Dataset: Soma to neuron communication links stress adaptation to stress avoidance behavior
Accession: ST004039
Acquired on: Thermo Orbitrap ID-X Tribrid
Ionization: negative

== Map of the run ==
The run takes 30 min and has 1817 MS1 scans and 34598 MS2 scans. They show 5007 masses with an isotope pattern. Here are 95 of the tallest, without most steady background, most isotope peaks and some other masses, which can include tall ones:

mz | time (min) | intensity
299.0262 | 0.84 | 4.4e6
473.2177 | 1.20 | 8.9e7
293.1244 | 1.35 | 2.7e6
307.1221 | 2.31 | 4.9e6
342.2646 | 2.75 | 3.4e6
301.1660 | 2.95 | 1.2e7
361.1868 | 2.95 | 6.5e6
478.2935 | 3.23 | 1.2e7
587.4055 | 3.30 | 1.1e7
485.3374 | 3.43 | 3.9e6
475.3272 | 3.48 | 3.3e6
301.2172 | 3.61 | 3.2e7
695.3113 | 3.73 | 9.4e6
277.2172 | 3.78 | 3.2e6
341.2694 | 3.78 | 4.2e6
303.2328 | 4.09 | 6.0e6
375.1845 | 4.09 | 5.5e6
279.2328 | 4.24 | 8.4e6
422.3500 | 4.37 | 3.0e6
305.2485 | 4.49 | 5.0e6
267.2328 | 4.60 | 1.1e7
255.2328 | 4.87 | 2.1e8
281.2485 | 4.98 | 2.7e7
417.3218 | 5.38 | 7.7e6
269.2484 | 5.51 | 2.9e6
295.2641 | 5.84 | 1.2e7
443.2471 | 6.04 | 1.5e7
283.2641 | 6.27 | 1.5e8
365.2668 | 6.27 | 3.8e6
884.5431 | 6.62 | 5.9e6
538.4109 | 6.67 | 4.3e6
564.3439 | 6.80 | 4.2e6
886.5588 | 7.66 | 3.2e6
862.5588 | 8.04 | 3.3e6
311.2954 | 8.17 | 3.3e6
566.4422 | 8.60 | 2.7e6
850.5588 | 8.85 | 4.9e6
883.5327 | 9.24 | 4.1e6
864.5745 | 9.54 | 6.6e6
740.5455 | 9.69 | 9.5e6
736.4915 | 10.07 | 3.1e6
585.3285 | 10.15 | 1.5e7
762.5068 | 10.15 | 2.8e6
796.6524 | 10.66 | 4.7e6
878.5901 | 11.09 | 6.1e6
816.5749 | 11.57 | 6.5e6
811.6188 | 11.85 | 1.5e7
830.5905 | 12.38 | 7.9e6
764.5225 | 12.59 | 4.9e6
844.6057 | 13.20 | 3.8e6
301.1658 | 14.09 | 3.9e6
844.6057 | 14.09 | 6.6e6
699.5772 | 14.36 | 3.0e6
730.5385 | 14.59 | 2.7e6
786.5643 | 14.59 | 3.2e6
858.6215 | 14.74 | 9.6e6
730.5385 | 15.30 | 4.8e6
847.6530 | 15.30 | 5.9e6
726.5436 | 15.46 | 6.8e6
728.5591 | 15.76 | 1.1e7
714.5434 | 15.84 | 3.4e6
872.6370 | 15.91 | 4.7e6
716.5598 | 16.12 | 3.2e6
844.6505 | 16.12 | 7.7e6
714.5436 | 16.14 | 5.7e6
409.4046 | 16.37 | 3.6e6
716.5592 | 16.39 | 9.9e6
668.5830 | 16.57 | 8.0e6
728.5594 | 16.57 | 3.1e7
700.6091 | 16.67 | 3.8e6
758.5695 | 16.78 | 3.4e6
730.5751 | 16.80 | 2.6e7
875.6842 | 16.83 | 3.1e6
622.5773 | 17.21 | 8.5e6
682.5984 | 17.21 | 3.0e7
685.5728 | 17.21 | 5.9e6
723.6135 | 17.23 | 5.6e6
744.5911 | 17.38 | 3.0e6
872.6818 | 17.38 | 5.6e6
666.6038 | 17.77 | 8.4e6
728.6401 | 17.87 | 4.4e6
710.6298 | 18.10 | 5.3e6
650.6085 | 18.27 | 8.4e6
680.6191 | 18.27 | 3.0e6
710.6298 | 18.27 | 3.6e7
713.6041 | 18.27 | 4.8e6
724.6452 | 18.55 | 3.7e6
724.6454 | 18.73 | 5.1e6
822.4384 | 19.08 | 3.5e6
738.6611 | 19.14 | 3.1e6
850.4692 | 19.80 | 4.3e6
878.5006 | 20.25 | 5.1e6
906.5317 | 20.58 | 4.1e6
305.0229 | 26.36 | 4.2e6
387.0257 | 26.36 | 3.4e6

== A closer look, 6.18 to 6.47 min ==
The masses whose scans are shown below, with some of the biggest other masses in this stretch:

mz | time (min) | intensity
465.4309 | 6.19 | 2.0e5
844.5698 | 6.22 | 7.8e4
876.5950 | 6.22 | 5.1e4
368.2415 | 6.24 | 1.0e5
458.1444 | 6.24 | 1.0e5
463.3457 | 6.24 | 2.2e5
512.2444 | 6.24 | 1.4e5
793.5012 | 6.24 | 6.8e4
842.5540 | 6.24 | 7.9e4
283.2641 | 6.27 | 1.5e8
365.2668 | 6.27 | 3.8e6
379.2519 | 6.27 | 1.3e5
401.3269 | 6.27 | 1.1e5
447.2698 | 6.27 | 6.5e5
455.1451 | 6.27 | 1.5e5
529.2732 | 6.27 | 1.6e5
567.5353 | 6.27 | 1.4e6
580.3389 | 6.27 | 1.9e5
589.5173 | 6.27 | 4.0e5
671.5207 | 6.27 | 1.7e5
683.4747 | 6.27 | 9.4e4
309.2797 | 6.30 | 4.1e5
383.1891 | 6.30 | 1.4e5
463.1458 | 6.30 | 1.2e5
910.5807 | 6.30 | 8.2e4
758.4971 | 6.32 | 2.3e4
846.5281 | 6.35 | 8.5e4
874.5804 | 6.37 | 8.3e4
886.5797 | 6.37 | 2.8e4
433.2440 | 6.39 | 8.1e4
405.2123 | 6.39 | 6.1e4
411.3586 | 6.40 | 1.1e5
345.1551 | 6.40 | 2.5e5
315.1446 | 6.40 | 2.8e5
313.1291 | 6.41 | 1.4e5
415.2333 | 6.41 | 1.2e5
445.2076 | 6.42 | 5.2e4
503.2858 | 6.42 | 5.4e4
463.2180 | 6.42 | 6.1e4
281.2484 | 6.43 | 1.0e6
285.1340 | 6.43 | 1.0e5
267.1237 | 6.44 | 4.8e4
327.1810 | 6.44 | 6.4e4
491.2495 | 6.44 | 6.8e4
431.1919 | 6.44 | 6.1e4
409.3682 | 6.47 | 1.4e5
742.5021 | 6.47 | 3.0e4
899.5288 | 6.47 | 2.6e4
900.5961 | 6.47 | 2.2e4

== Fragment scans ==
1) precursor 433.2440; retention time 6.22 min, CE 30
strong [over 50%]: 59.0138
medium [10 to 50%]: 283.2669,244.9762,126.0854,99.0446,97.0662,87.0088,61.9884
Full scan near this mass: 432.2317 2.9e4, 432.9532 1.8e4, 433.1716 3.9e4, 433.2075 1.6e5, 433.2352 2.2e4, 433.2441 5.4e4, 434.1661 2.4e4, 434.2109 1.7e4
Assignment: Tentative composition C21H37O9-. The spectrum may be mixed.
Peaks:
59.0138 C2H3O2-
87.0088 C3H3O3-
97.0662 C6H9O-
99.0446 C5H7O2-

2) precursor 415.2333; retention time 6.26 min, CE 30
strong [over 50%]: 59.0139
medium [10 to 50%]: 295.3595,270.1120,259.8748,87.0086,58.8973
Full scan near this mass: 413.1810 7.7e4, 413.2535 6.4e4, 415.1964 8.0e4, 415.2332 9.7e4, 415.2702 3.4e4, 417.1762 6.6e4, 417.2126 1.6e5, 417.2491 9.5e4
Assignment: Tentative composition C21H35O8-. The spectrum may be mixed.
Peaks:
59.0139 C2H3O2-
87.0086 C3H3O3-

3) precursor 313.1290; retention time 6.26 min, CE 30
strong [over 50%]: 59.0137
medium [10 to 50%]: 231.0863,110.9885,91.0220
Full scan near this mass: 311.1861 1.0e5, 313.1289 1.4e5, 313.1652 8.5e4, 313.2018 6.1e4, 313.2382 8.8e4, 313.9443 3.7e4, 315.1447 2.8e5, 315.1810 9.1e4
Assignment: Tentative composition C15H21O7-. The spectrum may be mixed.
Peaks:
59.0137 C2H3O2-

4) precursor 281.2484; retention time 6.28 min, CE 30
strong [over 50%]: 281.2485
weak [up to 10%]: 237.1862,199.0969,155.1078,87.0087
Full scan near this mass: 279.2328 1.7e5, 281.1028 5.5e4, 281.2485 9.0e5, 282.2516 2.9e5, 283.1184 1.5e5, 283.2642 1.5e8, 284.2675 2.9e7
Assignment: Tentative composition C18H33O2-.

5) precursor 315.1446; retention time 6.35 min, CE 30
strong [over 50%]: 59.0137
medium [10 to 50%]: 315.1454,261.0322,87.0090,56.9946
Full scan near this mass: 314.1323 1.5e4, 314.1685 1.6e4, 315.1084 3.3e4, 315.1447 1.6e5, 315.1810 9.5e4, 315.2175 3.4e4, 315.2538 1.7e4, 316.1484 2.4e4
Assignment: Tentative composition C15H23O7-. The spectrum may be mixed.
Peaks:
59.0137 C2H3O2-
87.0090 C3H3O3-
315.1454 C15H23O7- precursor

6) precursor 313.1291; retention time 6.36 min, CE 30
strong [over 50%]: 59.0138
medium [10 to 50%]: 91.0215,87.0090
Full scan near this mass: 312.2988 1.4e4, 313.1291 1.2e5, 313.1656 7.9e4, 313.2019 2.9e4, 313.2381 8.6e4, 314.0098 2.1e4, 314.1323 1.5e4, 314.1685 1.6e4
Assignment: Composition C15H21O7-; not identified further. This scan alone may not settle the call. The spectrum may be mixed.
Peaks:
59.0138 C2H3O2-
87.0090 C3H3O3-

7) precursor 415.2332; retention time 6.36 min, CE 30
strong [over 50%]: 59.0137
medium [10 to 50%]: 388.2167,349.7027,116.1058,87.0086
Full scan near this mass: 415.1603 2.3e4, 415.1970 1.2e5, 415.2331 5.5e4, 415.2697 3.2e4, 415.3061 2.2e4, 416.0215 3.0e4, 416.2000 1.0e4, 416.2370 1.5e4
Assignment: Tentative composition C21H35O8-. The spectrum may be mixed.
Peaks:
59.0137 C2H3O2-
87.0086 C3H3O3-

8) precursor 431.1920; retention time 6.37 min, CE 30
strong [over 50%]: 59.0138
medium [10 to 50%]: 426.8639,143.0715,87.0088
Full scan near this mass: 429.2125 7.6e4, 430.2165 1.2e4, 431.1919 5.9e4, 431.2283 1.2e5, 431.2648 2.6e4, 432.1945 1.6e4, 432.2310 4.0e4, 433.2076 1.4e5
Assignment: Tentative composition C20H31O10-. The spectrum may be mixed.
Peaks:
59.0138 C2H3O2-
87.0088 C3H3O3-
143.0715 C7H11O3-

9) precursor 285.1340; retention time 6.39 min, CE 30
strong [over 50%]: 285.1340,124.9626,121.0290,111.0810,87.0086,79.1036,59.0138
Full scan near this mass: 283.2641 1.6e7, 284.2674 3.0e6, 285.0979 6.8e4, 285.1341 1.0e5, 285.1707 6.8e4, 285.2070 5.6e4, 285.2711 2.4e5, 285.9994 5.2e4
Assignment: Tentative composition C14H21O6-. The spectrum may be mixed.
Peaks:
59.0138 C2H3O2-
87.0086 C3H3O3-
111.0810 C7H11O-
121.0290 C7H5O2-
285.1340 C14H21O6- precursor

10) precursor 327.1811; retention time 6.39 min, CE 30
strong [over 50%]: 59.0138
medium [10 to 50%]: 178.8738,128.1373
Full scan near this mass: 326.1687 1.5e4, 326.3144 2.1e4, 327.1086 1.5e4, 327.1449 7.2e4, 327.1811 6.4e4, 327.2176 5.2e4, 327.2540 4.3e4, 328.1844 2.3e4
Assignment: Tentative composition C17H27O6-. The spectrum may be mixed.
Peaks:
59.0138 C2H3O2-

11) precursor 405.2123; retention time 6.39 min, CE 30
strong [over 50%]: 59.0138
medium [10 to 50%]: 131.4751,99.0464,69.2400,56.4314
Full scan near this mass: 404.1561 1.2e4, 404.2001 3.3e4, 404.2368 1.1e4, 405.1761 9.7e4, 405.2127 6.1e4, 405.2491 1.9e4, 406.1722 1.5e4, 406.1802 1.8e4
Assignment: Tentative composition C19H33O9-. The spectrum may be mixed.

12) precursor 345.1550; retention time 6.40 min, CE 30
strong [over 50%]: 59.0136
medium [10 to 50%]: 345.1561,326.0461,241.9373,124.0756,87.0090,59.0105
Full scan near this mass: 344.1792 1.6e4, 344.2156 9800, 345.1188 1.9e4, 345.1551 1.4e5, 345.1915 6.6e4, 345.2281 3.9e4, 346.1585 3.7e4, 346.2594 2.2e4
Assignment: Composition C16H25O8-; not identified further. This scan alone may not settle the call.
Peaks:
59.0136 C2H3O2-
87.0090 C3H3O3-
345.1561 C16H25O8- precursor

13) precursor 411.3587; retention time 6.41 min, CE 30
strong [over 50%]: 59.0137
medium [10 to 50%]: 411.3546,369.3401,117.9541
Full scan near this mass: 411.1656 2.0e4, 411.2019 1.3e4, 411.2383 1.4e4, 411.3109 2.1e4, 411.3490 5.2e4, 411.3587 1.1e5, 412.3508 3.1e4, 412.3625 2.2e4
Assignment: Tentative composition C24H47N2O3-. This scan alone may not settle the call. The spectrum may be mixed.
Peaks:
59.0137 C2H3O2-
411.3546 C24H47N2O3- precursor

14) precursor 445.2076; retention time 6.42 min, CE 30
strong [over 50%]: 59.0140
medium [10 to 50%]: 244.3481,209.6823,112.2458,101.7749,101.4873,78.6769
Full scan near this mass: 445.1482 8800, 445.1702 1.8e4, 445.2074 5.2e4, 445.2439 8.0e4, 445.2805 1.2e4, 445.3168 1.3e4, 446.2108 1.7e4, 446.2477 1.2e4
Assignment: Composition C21H33O10-; not identified further. This scan alone may not settle the call. Some main peaks are unassigned, so the spectrum may be mixed. The spectrum may be mixed.

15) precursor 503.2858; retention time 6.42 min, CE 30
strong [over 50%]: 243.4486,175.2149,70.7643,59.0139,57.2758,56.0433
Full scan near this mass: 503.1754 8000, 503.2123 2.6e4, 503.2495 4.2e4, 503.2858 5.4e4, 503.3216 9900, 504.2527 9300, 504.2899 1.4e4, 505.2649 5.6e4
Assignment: Tentative composition C25H43O10-. Another ion of the same compound would help confirm this. Some main peaks are unassigned, so the spectrum may be mixed. The spectrum may be mixed.

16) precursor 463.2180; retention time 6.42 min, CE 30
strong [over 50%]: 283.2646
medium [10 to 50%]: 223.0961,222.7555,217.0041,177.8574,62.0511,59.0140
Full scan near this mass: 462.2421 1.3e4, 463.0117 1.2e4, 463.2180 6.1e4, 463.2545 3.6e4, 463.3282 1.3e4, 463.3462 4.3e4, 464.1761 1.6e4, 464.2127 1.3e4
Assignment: Tentative composition C21H35O11-. Another ion of the same compound would help confirm this. The spectrum may be mixed.
Peaks:
59.0140 C2H3O2-

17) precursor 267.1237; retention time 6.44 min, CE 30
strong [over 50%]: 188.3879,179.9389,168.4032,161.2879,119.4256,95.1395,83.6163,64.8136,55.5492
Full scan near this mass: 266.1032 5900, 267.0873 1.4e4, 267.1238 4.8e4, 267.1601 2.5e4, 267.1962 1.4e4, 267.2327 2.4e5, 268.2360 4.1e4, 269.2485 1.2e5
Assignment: Tentative composition C14H19O5-. Another ion of the same compound would help confirm this. The spectrum may be mixed.

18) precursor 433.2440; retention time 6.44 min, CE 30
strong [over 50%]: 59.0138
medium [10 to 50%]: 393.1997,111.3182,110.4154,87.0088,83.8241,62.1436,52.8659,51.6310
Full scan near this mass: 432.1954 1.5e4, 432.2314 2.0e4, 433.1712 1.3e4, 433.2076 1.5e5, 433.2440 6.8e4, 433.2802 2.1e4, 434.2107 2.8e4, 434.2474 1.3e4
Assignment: Tentative composition C21H37O9-. This scan alone may not settle the call. Some main peaks are unassigned, so the spectrum may be mixed. The spectrum may be mixed.

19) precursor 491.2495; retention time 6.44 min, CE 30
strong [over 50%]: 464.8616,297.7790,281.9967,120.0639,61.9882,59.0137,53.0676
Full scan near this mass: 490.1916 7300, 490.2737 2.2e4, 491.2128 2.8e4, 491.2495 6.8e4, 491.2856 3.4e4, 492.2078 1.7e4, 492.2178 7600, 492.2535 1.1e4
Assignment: Tentative composition C23H39O11-. Another ion of the same compound would help confirm this. Some main peaks are unassigned, so the spectrum may be mixed.

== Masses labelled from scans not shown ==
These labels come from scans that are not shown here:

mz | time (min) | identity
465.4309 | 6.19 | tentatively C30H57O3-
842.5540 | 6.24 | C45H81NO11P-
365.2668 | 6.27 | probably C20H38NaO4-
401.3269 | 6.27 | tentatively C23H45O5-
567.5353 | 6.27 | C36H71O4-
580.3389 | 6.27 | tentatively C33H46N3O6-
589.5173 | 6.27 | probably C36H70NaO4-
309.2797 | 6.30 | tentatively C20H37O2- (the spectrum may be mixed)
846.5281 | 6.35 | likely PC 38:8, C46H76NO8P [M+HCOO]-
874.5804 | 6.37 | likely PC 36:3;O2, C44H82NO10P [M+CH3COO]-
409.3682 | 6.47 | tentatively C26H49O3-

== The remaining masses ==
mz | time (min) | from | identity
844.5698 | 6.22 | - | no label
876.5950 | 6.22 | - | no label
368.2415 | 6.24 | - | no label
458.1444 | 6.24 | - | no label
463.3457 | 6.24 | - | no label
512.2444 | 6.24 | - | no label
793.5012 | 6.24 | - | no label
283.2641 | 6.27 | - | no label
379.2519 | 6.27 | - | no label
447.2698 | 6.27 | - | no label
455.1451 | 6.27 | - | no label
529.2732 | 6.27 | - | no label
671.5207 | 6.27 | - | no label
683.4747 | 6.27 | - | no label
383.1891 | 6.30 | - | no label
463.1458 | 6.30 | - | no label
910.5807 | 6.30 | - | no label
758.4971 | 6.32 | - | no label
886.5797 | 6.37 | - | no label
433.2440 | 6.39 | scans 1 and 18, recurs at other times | tentatively C21H37O9- (the spectrum may be mixed) (perhaps background, or a peak's tail)
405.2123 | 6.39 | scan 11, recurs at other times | tentatively C19H33O9- (the spectrum may be mixed) (perhaps background, or a peak's tail)
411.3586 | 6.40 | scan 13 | tentatively C24H47N2O3- (the spectrum may be mixed)
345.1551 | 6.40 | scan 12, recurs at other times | probably C16H25O8- (perhaps background, or a peak's tail)
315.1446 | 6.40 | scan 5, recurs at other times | tentatively C15H23O7- (the spectrum may be mixed) (perhaps background, or a peak's tail)
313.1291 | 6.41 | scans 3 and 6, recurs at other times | tentatively C15H21O7- (the spectrum may be mixed) (perhaps background, or a peak's tail)
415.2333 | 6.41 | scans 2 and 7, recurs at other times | tentatively C21H35O8- (the spectrum may be mixed) (perhaps background, or a peak's tail)
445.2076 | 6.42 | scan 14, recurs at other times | probably C21H33O10- (the spectrum may be mixed) (perhaps background, or a peak's tail)
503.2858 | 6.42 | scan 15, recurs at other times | tentatively C25H43O10- (the spectrum may be mixed) (perhaps background, or a peak's tail)
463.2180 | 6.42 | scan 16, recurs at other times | tentatively C21H35O11- (the spectrum may be mixed) (perhaps background, or a peak's tail)
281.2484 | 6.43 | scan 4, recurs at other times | tentatively C18H33O2- (perhaps background, or a peak's tail)
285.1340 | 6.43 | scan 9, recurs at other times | tentatively C14H21O6- (the spectrum may be mixed) (perhaps background, or a peak's tail)
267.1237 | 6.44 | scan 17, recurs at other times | tentatively C14H19O5- (the spectrum may be mixed) (perhaps background, or a peak's tail)
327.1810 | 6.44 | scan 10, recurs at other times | tentatively C17H27O6- (the spectrum may be mixed) (perhaps background, or a peak's tail)
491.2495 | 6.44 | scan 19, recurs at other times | tentatively C23H39O11- (the spectrum may be mixed) (perhaps background, or a peak's tail)
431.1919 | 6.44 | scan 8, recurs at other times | tentatively C20H31O10- (the spectrum may be mixed) (perhaps background, or a peak's tail)
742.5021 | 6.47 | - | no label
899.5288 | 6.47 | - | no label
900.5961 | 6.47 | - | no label